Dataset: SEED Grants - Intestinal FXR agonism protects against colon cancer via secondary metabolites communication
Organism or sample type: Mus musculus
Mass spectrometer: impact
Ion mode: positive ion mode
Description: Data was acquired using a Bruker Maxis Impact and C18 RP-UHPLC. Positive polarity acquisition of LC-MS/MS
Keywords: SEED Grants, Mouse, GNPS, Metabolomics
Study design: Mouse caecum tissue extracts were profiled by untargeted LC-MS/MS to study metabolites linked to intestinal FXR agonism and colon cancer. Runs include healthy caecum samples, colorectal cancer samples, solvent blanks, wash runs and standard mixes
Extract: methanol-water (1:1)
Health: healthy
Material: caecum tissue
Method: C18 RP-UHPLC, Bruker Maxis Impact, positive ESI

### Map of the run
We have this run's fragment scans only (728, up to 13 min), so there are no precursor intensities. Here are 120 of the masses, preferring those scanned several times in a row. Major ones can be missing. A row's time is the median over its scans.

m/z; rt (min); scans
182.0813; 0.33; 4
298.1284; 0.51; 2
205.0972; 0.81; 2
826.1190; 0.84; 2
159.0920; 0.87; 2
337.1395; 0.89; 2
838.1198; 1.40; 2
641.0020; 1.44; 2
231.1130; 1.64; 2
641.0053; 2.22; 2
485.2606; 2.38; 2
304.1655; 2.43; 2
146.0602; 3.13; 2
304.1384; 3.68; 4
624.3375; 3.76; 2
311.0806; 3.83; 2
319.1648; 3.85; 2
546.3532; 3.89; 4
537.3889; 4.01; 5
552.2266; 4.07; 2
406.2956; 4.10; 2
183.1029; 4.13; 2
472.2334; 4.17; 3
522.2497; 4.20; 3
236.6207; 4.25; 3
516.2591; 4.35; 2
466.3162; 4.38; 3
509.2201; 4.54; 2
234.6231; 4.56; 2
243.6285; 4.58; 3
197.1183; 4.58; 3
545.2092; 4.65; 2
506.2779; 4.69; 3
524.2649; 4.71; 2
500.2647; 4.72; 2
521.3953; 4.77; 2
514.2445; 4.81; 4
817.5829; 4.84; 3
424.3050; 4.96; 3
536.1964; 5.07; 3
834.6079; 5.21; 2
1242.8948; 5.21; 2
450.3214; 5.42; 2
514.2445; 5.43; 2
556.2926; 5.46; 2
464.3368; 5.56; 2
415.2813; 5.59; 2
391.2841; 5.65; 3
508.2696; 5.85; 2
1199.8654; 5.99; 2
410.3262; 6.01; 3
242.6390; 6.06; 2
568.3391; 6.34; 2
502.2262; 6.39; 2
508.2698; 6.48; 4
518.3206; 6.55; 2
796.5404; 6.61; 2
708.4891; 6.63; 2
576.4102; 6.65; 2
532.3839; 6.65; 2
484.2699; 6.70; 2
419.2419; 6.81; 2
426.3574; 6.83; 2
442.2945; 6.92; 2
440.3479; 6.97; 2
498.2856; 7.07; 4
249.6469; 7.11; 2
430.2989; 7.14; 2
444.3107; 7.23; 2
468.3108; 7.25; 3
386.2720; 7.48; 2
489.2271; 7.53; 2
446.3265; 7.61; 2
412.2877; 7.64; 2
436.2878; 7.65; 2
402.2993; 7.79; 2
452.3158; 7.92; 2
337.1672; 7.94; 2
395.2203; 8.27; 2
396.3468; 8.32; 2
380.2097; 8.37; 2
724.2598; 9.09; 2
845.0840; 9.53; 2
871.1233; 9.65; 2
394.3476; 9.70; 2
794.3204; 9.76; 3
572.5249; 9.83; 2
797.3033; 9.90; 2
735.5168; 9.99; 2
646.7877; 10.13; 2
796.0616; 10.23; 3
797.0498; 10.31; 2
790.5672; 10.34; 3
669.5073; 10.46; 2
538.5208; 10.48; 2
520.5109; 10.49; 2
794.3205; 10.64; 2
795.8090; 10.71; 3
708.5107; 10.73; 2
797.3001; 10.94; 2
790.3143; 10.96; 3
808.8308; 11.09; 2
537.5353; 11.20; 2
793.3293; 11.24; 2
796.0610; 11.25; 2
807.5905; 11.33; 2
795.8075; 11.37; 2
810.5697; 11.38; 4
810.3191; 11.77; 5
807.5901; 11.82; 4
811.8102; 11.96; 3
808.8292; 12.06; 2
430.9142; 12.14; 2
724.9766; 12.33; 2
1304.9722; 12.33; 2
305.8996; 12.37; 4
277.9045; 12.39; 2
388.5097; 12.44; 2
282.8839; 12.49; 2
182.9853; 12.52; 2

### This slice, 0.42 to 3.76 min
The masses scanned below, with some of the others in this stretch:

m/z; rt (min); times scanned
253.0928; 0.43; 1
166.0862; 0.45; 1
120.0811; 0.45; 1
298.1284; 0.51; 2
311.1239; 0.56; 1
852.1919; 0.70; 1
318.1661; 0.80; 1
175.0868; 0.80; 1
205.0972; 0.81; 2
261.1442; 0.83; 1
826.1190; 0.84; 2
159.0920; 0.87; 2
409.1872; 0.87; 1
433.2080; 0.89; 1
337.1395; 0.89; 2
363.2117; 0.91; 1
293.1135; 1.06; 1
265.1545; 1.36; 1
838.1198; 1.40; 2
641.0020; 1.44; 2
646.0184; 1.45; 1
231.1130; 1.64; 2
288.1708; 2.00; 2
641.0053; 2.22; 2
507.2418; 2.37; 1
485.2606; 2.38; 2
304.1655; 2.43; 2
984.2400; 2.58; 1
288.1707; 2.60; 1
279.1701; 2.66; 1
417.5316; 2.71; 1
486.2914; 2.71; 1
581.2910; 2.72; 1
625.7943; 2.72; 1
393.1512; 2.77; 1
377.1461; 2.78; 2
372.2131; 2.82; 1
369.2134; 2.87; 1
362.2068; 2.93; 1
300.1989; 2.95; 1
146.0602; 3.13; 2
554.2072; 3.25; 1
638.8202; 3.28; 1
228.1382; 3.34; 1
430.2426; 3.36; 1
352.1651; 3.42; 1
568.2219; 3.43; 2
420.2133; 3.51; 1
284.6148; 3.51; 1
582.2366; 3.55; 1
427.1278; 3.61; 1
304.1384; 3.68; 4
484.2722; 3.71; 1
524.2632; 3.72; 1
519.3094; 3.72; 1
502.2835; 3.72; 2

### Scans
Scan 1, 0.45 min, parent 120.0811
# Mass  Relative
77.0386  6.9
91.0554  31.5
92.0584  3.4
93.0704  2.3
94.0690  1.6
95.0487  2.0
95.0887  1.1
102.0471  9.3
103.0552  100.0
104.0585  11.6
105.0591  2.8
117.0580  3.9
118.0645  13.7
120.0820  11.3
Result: Ion formula C8H10N+; adduct and structure open. A better scan would help confirm this. Confidence 0.97.
Peak formulas, by exact mass:
m/z 77.0386 C6H5+ loss of C2H5N
m/z 103.0552 C8H7+ loss of NH3
m/z 120.0820 C8H10N+ precursor

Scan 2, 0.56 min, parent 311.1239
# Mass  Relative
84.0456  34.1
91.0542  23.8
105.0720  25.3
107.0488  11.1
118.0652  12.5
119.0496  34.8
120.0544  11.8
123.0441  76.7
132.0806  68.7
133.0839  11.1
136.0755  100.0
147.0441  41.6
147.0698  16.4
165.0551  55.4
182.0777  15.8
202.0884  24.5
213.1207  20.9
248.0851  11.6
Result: [M+H]+ of C14H18N2O6; probably Glutamyltyrosine, NC(CCC(=O)NC(Cc1ccc(O)cc1)C(=O)O)C(=O)O or a near isomer. Confidence 0.76.
Candidates for C14H18N2O6 [M+H]+, with the chance of each:
Glutamyltyrosine, NC(CCC(=O)NC(Cc1ccc(O)cc1)C(=O)O)C(=O)O 0.47
alpha-Glutamyl-Tyrosine, NC(CCC(=O)O)C(=O)NC(Cc1ccc(O)cc1)C(=O)O 0.09
tyrosylglutamic acid, NC(Cc1ccc(O)cc1)C(=O)NC(CCC(=O)O)C(=O)O 0.04
not listed 0.40
Peak formulas, by exact mass:
m/z 91.0542 C7H7+
m/z 107.0488 C7H7O+
m/z 118.0652 C8H8N+ loss of C6H11NO6
m/z 119.0496 C8H7O+ loss of C6H12N2O5
m/z 123.0441 C7H7O2+ loss of C7H12N2O4
m/z 132.0806 C9H10N+ loss of C5H9NO6
m/z 136.0755 C8H10NO+ loss of C6H9NO5
m/z 147.0441 C9H7O2+ loss of C5H12N2O4
m/z 165.0551 C9H9O3+ loss of C5H10N2O3

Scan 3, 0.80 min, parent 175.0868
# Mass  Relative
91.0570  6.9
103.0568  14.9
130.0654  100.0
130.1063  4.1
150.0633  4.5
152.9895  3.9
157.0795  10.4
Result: Ion C10H11N2O+, likely [M+H]+ of C10H10N2O; structure open. A better scan would help confirm this. Confidence 0.92.
Candidates for C10H10N2O [M+H]+, with the chance of each:
indole-3-acetamide, NC(=O)Cc1c[nH]c2ccccc12 0.29
N-(1H-indol-3-ylmethyl)formamide, O=CNCc1c[nH]c2ccccc12 0.06
not listed 0.65
Peak formulas, by exact mass:
m/z 130.0654 C9H8N+ loss of CH3NO

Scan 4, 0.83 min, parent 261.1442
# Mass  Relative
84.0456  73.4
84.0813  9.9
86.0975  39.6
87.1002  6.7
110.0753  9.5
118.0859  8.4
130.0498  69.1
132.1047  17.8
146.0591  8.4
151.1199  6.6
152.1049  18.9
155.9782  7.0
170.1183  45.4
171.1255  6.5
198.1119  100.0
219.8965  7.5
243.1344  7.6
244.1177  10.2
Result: Ion C11H21N2O5+, likely [M+H]+ of C11H20N2O5; structure open. A better scan would help confirm this. Confidence 0.77.
Candidates for C11H20N2O5 [M+H]+, with the chance of each:
gamma-Glutamylleucine, CC(C)CC(NC(=O)CCC(N)C(=O)O)C(=O)O 0.16
gamma-Glu-Ile, CCC(C)C(NC(=O)CCC(N)C(=O)O)C(=O)O 0.16
CC(C)CC(NC(CCC(N)=O)C(=O)O)C(=O)O 0.04
not listed 0.64
Peak formulas, by exact mass:
m/z 84.0813 C5H10N+ loss of C6H11NO5
m/z 118.0859 C5H12NO2+ loss of C6H9NO3
m/z 130.0498 C5H8NO3+ loss of C6H13NO2
m/z 170.1183 C9H16NO2+ loss of C2H5NO3
m/z 198.1119 C10H16NO3+ loss of CH5NO2
m/z 243.1344 C11H19N2O4+ loss of H2O
m/z 244.1177 C11H18NO5+ loss of NH3

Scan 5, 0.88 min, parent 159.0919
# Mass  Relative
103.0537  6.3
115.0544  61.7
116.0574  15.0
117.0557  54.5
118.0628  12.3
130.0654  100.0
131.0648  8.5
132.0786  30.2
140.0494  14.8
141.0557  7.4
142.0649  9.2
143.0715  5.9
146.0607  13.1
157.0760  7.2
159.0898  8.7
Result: Ion C10H11N2+, likely [M+H]+ of C10H10N2; structure open. Confidence 0.88. Likely class: Indoles and derivatives. A better scan would help confirm this.
Candidates for C10H10N2 [M+H]+, with the chance of each:
1,2,3,4-tetrahydropyrrolo[2,3-b]indole, c1ccc2c3c([nH]c2c1)NCC3 0.35
3-(aziridin-2-yl)-1H-indole, c1ccc2c(C3CN3)c[nH]c2c1 0.13
2-(1H-indol-3-yl)ethanimine, N=CCc1c[nH]c2ccccc12 0.07
not listed 0.45
Peak formulas, by exact mass:
m/z 103.0537 C8H7+ loss of C2H4N2
m/z 115.0544 C9H7+ loss of CH4N2
m/z 130.0654 C9H8N+ loss of CH3N
m/z 142.0649 C10H8N+ loss of NH3
m/z 159.0898 C10H11N2+ precursor

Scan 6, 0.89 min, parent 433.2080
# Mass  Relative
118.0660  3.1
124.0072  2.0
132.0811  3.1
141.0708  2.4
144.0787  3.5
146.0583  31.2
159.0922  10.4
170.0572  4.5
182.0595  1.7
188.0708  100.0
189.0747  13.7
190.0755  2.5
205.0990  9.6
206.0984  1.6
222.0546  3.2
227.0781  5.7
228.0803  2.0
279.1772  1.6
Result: Ion C21H29N4O6+, likely [M+H]+ of C21H28N4O6; structure open. Confidence 0.94.
Peak formulas, by exact mass:
m/z 159.0922 C10H11N2+
m/z 188.0708 C11H10NO2+
m/z 227.0781 C8H11N4O4+

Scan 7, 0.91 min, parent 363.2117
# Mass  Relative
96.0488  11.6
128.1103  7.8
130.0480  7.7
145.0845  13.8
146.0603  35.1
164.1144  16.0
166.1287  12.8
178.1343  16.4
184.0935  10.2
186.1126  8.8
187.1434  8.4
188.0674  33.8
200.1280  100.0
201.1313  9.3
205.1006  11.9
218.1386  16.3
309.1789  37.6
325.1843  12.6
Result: Best ion formula, uncertain: C16H31N2O7+. A better scan would help confirm this. Confidence 0.68.
Candidates for C16H30N2O7 [M+H]+, with the chance of each:
CC(C)C(NC(=O)C(NCC1(O)OCCC(O)C1O)C(C)C)C(=O)O (in silico) 0.11
not listed 0.89
Peak formulas, by exact mass:
m/z 146.0603 C9H8NO+
m/z 178.1343 C12H18O+•
m/z 186.1126 C9H16NO3+ loss of C7H15NO4
m/z 187.1434 C9H19N2O2+ loss of C7H12O5
m/z 200.1280 C10H18NO3+ loss of C6H13NO4
m/z 218.1386 C10H20NO4+ loss of C6H11NO3

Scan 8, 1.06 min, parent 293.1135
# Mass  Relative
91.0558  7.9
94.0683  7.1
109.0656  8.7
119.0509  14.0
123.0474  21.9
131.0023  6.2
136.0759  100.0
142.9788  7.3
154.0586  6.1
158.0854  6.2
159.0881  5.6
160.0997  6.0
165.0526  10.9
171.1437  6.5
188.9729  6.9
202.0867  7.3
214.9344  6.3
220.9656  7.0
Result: Ion formula C14H17N2O5+; adduct and structure open. Confidence 0.92.
Peak formulas, by exact mass:
m/z 109.0656 C7H9O+ loss of C7H8N2O4
m/z 136.0759 C8H10NO+ loss of C6H7NO4
m/z 202.0867 C12H12NO2+ loss of C2H5NO3

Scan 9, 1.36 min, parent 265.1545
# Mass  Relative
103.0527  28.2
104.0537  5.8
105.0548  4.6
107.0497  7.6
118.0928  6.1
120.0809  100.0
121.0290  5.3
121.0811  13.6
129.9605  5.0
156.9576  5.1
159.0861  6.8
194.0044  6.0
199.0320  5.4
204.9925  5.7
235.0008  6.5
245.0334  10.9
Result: Ion C14H21N2O3+, likely [M+H]+ of C14H20N2O3; structure open. A better scan would help confirm this. Confidence 0.79.
Peak formulas, by exact mass:
m/z 107.0497 C7H7O+ loss of C7H14N2O2
m/z 120.0809 C8H10N+ loss of C6H11NO3
m/z 121.0290 C7H5O2+ loss of C7H16N2O

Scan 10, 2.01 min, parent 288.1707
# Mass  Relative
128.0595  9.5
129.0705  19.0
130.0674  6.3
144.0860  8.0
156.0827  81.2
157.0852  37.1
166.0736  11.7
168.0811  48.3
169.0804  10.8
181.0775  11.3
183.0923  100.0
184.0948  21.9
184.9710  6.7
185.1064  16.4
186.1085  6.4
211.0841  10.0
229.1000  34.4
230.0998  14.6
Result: Ion C16H22N3O2+, likely [M+H]+ of C16H21N3O2; structure open. A better scan would help confirm this. Confidence 0.81.
Peak formulas, by exact mass:
m/z 129.0705 C10H9+ loss of C6H13N3O2
m/z 166.0736 C8H10N2O2+•
m/z 168.0811 C12H10N+ loss of C4H12N2O2
m/z 183.0923 C12H11N2+ loss of C4H11NO2
m/z 185.1064 C12H13N2+ loss of C4H9NO2

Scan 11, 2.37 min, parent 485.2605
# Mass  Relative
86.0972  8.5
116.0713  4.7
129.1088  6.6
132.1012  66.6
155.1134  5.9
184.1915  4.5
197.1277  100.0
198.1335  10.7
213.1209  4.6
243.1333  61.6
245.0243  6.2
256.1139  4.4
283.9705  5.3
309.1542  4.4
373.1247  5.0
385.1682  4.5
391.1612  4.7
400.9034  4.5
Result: Best ion formula, uncertain: C22H37N4O8+. Confidence 0.56.
Peak formulas, by exact mass:
m/z 86.0972 C5H12N+
m/z 116.0713 C5H10NO2+
m/z 132.1012 C6H14NO2+
m/z 197.1277 C10H17N2O2+
m/z 243.1333 C11H19N2O4+
m/z 256.1139 C7H18N3O7+
m/z 309.1542 C13H25O8+ loss of C9H12N4

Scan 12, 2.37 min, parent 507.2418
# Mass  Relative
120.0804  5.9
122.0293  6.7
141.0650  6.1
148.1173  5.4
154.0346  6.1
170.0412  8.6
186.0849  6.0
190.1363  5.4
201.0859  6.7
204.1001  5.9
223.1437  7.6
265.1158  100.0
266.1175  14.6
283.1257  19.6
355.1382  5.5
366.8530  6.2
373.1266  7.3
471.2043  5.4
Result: Best ion formula, uncertain: C22H36N4NaO8+. This ion alone may not settle the call. Confidence 0.87.
Peak formulas, by exact mass:
m/z 120.0804 C8H10N+
m/z 141.0650 C6H9N2O2+
m/z 154.0346 C3H8NO6+
m/z 186.0849 C5H13N3NaO3+
m/z 204.1001 C10H15NNaO2+
m/z 223.1437 C12H19N2O2+
m/z 265.1158 C11H18N2NaO4+
m/z 355.1382 C17H23O8+ loss of C5H13N4Na
m/z 373.1266 C18H22NaO7+ loss of C4H14N4O

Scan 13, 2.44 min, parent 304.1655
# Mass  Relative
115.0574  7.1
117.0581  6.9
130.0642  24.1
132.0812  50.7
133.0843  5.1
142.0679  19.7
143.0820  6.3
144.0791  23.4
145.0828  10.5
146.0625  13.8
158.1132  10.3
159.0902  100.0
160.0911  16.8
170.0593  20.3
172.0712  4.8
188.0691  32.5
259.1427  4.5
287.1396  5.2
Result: Best ion formula, uncertain: C16H22N3O3+. A better scan would help confirm this.

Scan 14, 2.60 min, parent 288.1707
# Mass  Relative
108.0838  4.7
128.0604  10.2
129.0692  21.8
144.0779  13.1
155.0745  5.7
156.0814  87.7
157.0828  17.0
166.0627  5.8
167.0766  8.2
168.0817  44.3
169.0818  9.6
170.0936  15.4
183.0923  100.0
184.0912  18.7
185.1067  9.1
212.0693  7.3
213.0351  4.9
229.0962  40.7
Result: Ion C16H22N3O2+, likely [M+H]+ of C16H21N3O2; structure open. A better scan would help confirm this. Confidence 0.73.
Peak formulas, by exact mass:
m/z 129.0692 C10H9+ loss of C6H13N3O2
m/z 156.0814 C11H10N+ loss of C5H12N2O2
m/z 168.0817 C12H10N+ loss of C4H12N2O2
m/z 183.0923 C12H11N2+ loss of C4H11NO2
m/z 185.1067 C12H13N2+ loss of C4H9NO2

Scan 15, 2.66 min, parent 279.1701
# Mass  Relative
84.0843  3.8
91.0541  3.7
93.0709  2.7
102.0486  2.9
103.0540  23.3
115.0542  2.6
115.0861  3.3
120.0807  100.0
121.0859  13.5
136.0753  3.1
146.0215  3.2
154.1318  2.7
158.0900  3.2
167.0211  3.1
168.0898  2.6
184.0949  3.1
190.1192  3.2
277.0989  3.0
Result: [M+H]+ of C15H22N2O3; a weak lead is 2-[[(2S)-2-amino-3-phenylpropanoyl]amino]hexanoic acid, CCCCC(NC(=O)C(N)Cc1ccccc1)C(=O)O or something close to it. Confidence 0.52.
Peak formulas, by exact mass:
m/z 103.0540 C8H7+ loss of C7H16N2O3
m/z 120.0807 C8H10N+ loss of C7H13NO3

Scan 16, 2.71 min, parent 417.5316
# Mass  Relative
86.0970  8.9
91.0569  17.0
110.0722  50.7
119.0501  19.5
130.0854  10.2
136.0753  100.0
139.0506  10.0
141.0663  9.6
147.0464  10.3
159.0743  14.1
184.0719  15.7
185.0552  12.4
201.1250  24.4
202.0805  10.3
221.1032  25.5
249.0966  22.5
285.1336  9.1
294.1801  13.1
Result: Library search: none. No formula scored well. Fragments with one fitting formula: 141.0663 C6H9N2O2+, 139.0506 C6H7N2O2+, 86.0970 C5H12N+.

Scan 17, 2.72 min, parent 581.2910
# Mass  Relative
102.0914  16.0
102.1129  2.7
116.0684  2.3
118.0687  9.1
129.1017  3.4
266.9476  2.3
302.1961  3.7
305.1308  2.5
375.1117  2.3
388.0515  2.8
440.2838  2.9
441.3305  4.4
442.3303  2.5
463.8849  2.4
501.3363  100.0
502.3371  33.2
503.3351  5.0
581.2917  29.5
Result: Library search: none. No formula scored well. Neutral losses: SO3 to 501.3363. Fragments with one fitting formula: 102.0914 C5H12NO+.

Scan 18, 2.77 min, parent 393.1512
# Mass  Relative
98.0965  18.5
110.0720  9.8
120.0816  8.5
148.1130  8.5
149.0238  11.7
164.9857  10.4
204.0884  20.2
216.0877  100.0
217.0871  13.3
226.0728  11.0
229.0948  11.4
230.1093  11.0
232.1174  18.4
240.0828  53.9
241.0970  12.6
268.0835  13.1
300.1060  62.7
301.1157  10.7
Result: [M+H]+ of C16H20N6O6; best candidate, uncertain: COC(=O)NC(C(=O)OC)C(O)Cc1c(C)nc2n(C)c3nc[nH]c3c(=O)n12. A better scan would help confirm this. Confidence 0.52.
Candidates for C16H20N6O6 [M+H]+, with the chance of each:
COC(=O)NC(C(=O)OC)C(O)Cc1c(C)nc2n(C)c3nc[nH]c3c(=O)n12 0.52
not listed 0.48
Peak formulas, by exact mass:
m/z 98.0965 C6H12N+
m/z 110.0720 C5H8N3+
m/z 120.0816 C8H10N+
m/z 148.1130 C10H14N+
m/z 149.0238 C8H5O3+
m/z 204.0884 C9H10N5O+ loss of C7H11NO5
m/z 216.0877 C10H10N5O+ loss of C6H11NO5
m/z 226.0728 C11H8N5O+ loss of C5H13NO5
m/z 229.0948 C10H15NO5+•
m/z 232.1174 C10H18NO5+ loss of C6H3N5O
m/z 241.0970 C14H13N2O2+ loss of C2H8N4O4
m/z 268.0835 C13H10N5O2+
m/z 300.1060 C11H16N4O6+•

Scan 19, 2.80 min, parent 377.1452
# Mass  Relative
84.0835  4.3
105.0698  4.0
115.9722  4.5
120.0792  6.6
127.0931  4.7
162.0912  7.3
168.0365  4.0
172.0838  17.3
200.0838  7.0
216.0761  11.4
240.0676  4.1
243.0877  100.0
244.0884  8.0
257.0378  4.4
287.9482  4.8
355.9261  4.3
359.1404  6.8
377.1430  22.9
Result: [M+H]+ of C17H20N4O6; best candidate, uncertain: Riboflavin, Cc1cc2nc3c(=O)[nH]c(=O)nc-3n(CC(O)C(O)C(O)CO)c2cc1C. Confidence 0.58.
Candidates for C17H20N4O6 [M+H]+, with the chance of each:
Riboflavin, Cc1cc2nc3c(=O)[nH]c(=O)nc-3n(CC(O)C(O)C(O)CO)c2cc1C 0.58
Cc1ccc2c(nc3c(=O)[nH]c(=O)nc-3n2CC(O)C(O)C(O)CO)c1C 0.07
not listed 0.35
Peak formulas, by exact mass:
m/z 105.0698 C8H9+
m/z 162.0912 C10H12NO+
m/z 216.0761 C11H10N3O2+ loss of C6H11NO4
m/z 243.0877 C12H11N4O2+ loss of C5H10O4
m/z 377.1430 C17H21N4O6+ precursor

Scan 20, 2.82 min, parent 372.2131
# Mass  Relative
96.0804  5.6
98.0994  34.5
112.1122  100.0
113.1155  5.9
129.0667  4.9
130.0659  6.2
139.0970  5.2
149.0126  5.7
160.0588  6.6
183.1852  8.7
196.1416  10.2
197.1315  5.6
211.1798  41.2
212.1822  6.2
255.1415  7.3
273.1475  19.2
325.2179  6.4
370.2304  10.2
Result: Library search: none. No formula scored well. Fragments with one fitting formula: 130.0659 C9H8N+, 112.1122 C7H14N+, 96.0804 C6H10N+.

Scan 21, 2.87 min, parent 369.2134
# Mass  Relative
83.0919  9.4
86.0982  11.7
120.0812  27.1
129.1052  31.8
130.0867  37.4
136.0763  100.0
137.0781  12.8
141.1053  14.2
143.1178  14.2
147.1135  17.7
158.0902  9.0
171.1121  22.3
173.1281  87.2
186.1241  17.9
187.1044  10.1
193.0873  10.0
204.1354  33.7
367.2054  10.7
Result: Best ion formula, uncertain: C17H29N4O5+. Confidence 0.69.
Peak formulas, by exact mass:
m/z 120.0812 C8H10N+
m/z 130.0867 C6H12NO2+
m/z 136.0763 C8H10NO+
m/z 143.1178 C7H15N2O+
m/z 147.1135 C6H15N2O2+
m/z 171.1121 C8H15N2O2+ loss of C9H14N2O3
m/z 173.1281 C8H17N2O2+ loss of C9H12N2O3
m/z 186.1241 C8H16N3O2+ loss of C9H13NO3

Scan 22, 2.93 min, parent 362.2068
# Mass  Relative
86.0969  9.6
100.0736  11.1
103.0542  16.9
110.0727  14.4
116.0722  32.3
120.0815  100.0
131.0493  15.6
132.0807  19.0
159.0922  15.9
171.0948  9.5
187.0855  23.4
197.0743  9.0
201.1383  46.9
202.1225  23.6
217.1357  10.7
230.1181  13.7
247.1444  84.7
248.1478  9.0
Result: [M+H]+ of C19H27N3O4; a weak lead is Val-Phe-Pro, CC(C)C(N)C(=O)NC(Cc1ccccc1)C(=O)N1CCCC1C(=O)O or something close to it. Confidence 0.52. Likely class: Carboxylic acids and derivatives.
Candidates for C19H27N3O4 [M+H]+, with the chance of each:
Val-Phe-Pro, CC(C)C(N)C(=O)NC(Cc1ccccc1)C(=O)N1CCCC1C(=O)O 0.07
Phe-Val-Pro, CC(C)C(NC(=O)C(N)Cc1ccccc1)C(=O)N1CCCC1C(=O)O 0.05
not listed 0.88
Peak formulas, by exact mass:
m/z 86.0969 C5H12N+
m/z 103.0542 C8H7+
m/z 120.0815 C8H10N+
m/z 131.0493 C9H7O+
m/z 132.0807 C9H10N+
m/z 159.0922 C10H11N2+
m/z 201.1383 C13H17N2+ loss of C6H11NO4
m/z 202.1225 C13H16NO+ loss of C6H12N2O3
m/z 230.1181 C14H16NO2+ loss of C5H12N2O2
m/z 247.1444 C14H19N2O2+ loss of C5H9NO2

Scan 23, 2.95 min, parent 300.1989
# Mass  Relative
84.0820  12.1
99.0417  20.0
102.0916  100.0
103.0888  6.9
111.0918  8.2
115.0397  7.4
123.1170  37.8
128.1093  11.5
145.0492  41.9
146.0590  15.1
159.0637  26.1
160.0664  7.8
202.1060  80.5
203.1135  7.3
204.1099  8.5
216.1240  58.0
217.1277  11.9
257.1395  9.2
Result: Probably not a sample metabolite as such: magnesium adduct ion, MgC12H31NO4Na+. Confidence 0.56.

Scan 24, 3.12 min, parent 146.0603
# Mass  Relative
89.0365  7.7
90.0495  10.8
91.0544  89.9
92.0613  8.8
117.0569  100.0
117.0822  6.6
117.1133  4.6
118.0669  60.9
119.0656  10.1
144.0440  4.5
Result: Ion formula C9H8NO+; adduct and structure open. Confidence 0.98. Likely class: Indoles and derivatives. A better scan would help confirm this.
Peak formulas, by exact mass:
m/z 91.0544 C7H7+ loss of C2HNO
m/z 117.0569 C8H7N+•

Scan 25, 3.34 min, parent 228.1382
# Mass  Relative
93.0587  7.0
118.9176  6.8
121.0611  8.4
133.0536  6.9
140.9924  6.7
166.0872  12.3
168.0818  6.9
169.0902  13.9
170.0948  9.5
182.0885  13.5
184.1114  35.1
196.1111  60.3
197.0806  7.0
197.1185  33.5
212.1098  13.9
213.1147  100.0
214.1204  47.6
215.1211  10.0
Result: Best ion formula, uncertain: C15H18NO+. This spectrum alone may not be enough to confirm it.

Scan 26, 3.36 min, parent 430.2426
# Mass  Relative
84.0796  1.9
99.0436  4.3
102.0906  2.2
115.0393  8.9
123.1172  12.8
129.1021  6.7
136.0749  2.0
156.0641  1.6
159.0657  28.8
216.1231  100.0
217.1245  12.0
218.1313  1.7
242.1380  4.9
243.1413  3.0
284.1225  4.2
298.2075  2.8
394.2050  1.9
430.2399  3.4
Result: Likely COC(=O)CCC(=O)OCCN1C(C)(C)CC(OC(=O)CCC(=O)OC)CC1(C)C (C21H35NO8, [M+H]+). Confidence 0.77.
Candidates for C21H35NO8 [M+H]+, with the chance of each:
COC(=O)CCC(=O)OCCN1C(C)(C)CC(OC(=O)CCC(=O)OC)CC1(C)C 0.77
not listed 0.23
Peak formulas, by exact mass:
m/z 99.0436 C5H7O2+
m/z 115.0393 C5H7O3+ (piece *C(=O)CCC(=O)OC)
m/z 123.1172 C9H15+
m/z 159.0657 C7H11O4+ (piece *CCOC(=O)CCC(=O)OC)
m/z 216.1231 C10H18NO4+
m/z 242.1380 C12H20NO4+ loss of C9H16O4
m/z 430.2399 C21H36NO8+ precursor

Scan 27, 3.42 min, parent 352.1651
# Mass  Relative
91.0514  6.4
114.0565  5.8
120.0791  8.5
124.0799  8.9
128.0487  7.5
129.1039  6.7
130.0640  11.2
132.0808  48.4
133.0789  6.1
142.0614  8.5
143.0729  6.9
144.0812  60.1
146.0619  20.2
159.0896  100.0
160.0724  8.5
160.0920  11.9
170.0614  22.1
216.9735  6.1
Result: [M+H]+ of C20H21N3O3; probably Trp-Phe, NC(Cc1c[nH]c2ccccc12)C(=O)NC(Cc1ccccc1)C(=O)O or a near isomer. Confidence 0.76.
Candidates for C20H21N3O3 [M+H]+, with the chance of each:
Trp-Phe, NC(Cc1c[nH]c2ccccc12)C(=O)NC(Cc1ccccc1)C(=O)O 0.24
not listed 0.76
Peak formulas, by exact mass:
m/z 128.0487 C9H6N+
m/z 132.0808 C9H10N+
m/z 142.0614 C5H8N3O2+
m/z 144.0812 C10H10N+
m/z 160.0724 C5H10N3O3+ loss of C15H12

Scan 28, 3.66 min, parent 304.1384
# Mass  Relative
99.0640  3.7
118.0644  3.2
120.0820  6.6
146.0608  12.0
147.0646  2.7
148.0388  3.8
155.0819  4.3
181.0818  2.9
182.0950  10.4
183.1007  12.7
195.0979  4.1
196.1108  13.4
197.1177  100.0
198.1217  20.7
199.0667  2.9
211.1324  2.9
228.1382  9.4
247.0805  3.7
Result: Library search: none. Tentative formulas, best first: C13H22NO7+, score 0.20.

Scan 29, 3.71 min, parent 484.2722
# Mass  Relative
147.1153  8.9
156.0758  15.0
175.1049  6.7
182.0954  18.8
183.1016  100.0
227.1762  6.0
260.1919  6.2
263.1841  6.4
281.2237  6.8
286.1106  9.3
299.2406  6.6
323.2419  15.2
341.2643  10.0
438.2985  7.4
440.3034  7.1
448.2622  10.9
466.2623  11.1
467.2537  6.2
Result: [M+H-H2O]+ of C25H43NO7S; a weak lead is CC(CC(=O)NCCS(=O)(=O)O)C1CCC2C3C(O)CC4CC(O)CCC4(C)C3CC(O)C12C or something close to it. This ion alone may not settle the call. Confidence 0.55.
Peak formulas, by exact mass:
m/z 183.1016 C10H15O3+
m/z 286.1106 C13H20NO4S+ loss of C12H22O2
m/z 299.2406 C18H35OS+ loss of C7H7NO5
m/z 323.2419 C16H35O6+ loss of C9H7NS
m/z 466.2623 C25H40NO5S+ loss of H2O

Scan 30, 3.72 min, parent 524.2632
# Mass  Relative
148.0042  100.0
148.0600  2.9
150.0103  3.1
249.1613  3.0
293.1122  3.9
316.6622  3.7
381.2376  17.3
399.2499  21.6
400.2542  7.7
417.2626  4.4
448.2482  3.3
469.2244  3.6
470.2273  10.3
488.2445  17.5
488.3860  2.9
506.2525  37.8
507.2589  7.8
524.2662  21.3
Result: Ion C25H43NNaO7S+, likely [M+Na]+ of C25H43NO7S; structure open. Confidence 0.91.
Candidates for C25H43NO7S [M+Na]+, with the chance of each:
CC(CC(=O)NCCS(=O)(=O)O)C1CCC2C3C(O)C(O)C4CC(O)CCC4(C)C3CCC12C (in silico) 0.10
CC12CCC(O)CC1CC(O)C1C2CC(O)C2(C)C(CCCC(=O)NCCS(=O)(=O)O)CCC12 0.03
not listed 0.87
Peak formulas, by exact mass:
m/z 148.0042 C2H7NNaO3S+
m/z 399.2499 C23H36NaO4+ loss of C2H7NO3S
m/z 524.2662 C25H43NNaO7S+ precursor

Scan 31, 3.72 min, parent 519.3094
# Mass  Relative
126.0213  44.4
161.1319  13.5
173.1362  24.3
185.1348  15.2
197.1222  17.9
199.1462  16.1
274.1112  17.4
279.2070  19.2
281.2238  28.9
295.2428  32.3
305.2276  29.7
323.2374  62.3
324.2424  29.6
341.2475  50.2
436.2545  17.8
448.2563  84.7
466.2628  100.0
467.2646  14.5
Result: Appears at about the same time as scan 30, and together they fit one molecule, C25H43NO7S, as [M+Na]+ there and [M+NH4]+ here. The ion is then C25H47N2O7S+.
Candidates for C25H43NO7S [M+NH4]+, with the chance of each:
CC(CC(=O)NCCS(=O)(=O)O)C1CCC2C3C(O)CC4CC(O)CCC4(C)C3CC(O)C12C 0.14
CC(CC(=O)NCCS(=O)(=O)O)C1CCC2C3C(O)C(O)C4CC(O)CCC4(C)C3CCC12C (in silico) 0.14
CC12CCC(O)CC1CC(O)C1C2CC(O)C2(C)C(CCCC(=O)NCCS(=O)(=O)O)CCC12 0.08
not listed 0.64
Peak formulas, by exact mass:
m/z 161.1319 C12H17+
m/z 173.1362 C10H21S+
m/z 274.1112 C12H20NO4S+
m/z 279.2070 C16H27N2O2+
m/z 295.2428 C22H31+
m/z 305.2276 C23H29+
m/z 341.2475 C23H33O2+
m/z 466.2628 C25H40NO5S+ loss of 2 H2O + NH3

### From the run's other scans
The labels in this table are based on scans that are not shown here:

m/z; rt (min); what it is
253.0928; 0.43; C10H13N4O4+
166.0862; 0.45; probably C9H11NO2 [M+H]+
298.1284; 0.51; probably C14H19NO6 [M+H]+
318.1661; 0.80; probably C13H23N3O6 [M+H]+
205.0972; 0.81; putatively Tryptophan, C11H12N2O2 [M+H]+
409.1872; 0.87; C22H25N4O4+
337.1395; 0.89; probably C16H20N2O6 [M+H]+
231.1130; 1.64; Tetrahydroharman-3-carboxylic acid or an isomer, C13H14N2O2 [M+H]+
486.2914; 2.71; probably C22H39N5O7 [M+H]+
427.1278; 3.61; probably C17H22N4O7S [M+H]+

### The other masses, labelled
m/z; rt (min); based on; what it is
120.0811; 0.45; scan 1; probably C8H10N+
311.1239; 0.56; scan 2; likely Glutamyltyrosine or an isomer, C14H18N2O6 [M+H]+
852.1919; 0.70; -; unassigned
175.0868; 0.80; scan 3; probably C10H10N2O [M+H]+
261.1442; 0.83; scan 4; probably C11H20N2O5 [M+H]+
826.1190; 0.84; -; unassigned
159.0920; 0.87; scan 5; probably C10H10N2 [M+H]+
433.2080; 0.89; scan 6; probably C21H28N4O6 [M+H]+
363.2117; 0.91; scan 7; tentatively C16H31N2O7+
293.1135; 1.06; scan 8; C14H17N2O5+
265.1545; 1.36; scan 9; probably C14H20N2O3 [M+H]+
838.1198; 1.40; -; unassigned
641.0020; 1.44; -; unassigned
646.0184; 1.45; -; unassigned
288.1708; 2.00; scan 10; probably C16H21N3O2 [M+H]+
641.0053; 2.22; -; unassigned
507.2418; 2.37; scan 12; tentatively C22H36N4NaO8+
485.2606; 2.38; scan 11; tentatively C22H37N4O8+
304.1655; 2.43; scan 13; tentatively C16H22N3O3+
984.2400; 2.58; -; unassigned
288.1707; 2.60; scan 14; probably C16H21N3O2 [M+H]+
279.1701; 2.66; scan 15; tentatively 2-[[(2S)-2-amino-3-phenylpropanoyl]amino]hexanoic acid or an isomer, C15H22N2O3 [M+H]+
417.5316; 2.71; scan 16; unassigned
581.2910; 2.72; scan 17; unassigned
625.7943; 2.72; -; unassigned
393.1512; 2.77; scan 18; tentatively COC(=O)NC(C(=O)OC)C(O)Cc1c(C)nc2n(C)c3nc[nH]c3c(=O)n12, C16H20N6O6 [M+H]+
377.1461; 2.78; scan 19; tentatively Riboflavin, C17H20N4O6 [M+H]+
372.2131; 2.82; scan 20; unassigned
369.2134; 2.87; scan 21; tentatively C17H29N4O5+
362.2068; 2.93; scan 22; tentatively Val-Phe-Pro or an isomer, C19H27N3O4 [M+H]+
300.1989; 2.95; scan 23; probably a magnesium adduct ion
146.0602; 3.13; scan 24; probably C9H8NO+
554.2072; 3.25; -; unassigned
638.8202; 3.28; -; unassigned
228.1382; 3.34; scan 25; tentatively C15H18NO+
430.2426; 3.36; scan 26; likely COC(=O)CCC(=O)OCCN1C(C)(C)CC(OC(=O)CCC(=O)OC)CC1(C)C, C21H35NO8 [M+H]+, usually a lab contaminant
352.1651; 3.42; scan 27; likely Trp-Phe or an isomer, C20H21N3O3 [M+H]+
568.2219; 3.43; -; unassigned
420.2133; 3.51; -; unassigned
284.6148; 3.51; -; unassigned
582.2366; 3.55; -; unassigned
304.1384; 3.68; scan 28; unassigned
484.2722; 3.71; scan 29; tentatively CC(CC(=O)NCCS(=O)(=O)O)C1CCC2C3C(O)CC4CC(O)CCC4(C)C3CC(O)C12C or an isomer, C25H43NO7S [M+H-H2O]+
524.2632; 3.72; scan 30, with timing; probably [M+Na]+ of the molecule that gives 519.3094 (C25H43NO7S)
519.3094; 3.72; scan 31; probably C25H43NO7S [M+NH4]+
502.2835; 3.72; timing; probably [M+H]+ of the molecule that gives 519.3094 (C25H43NO7S)

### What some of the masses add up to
- At 3.72 min, 3 masses probably come from one molecule, C25H43NO7S: 519.3094 [M+NH4]+, 502.2835 [M+H]+ and 524.2632 [M+Na]+.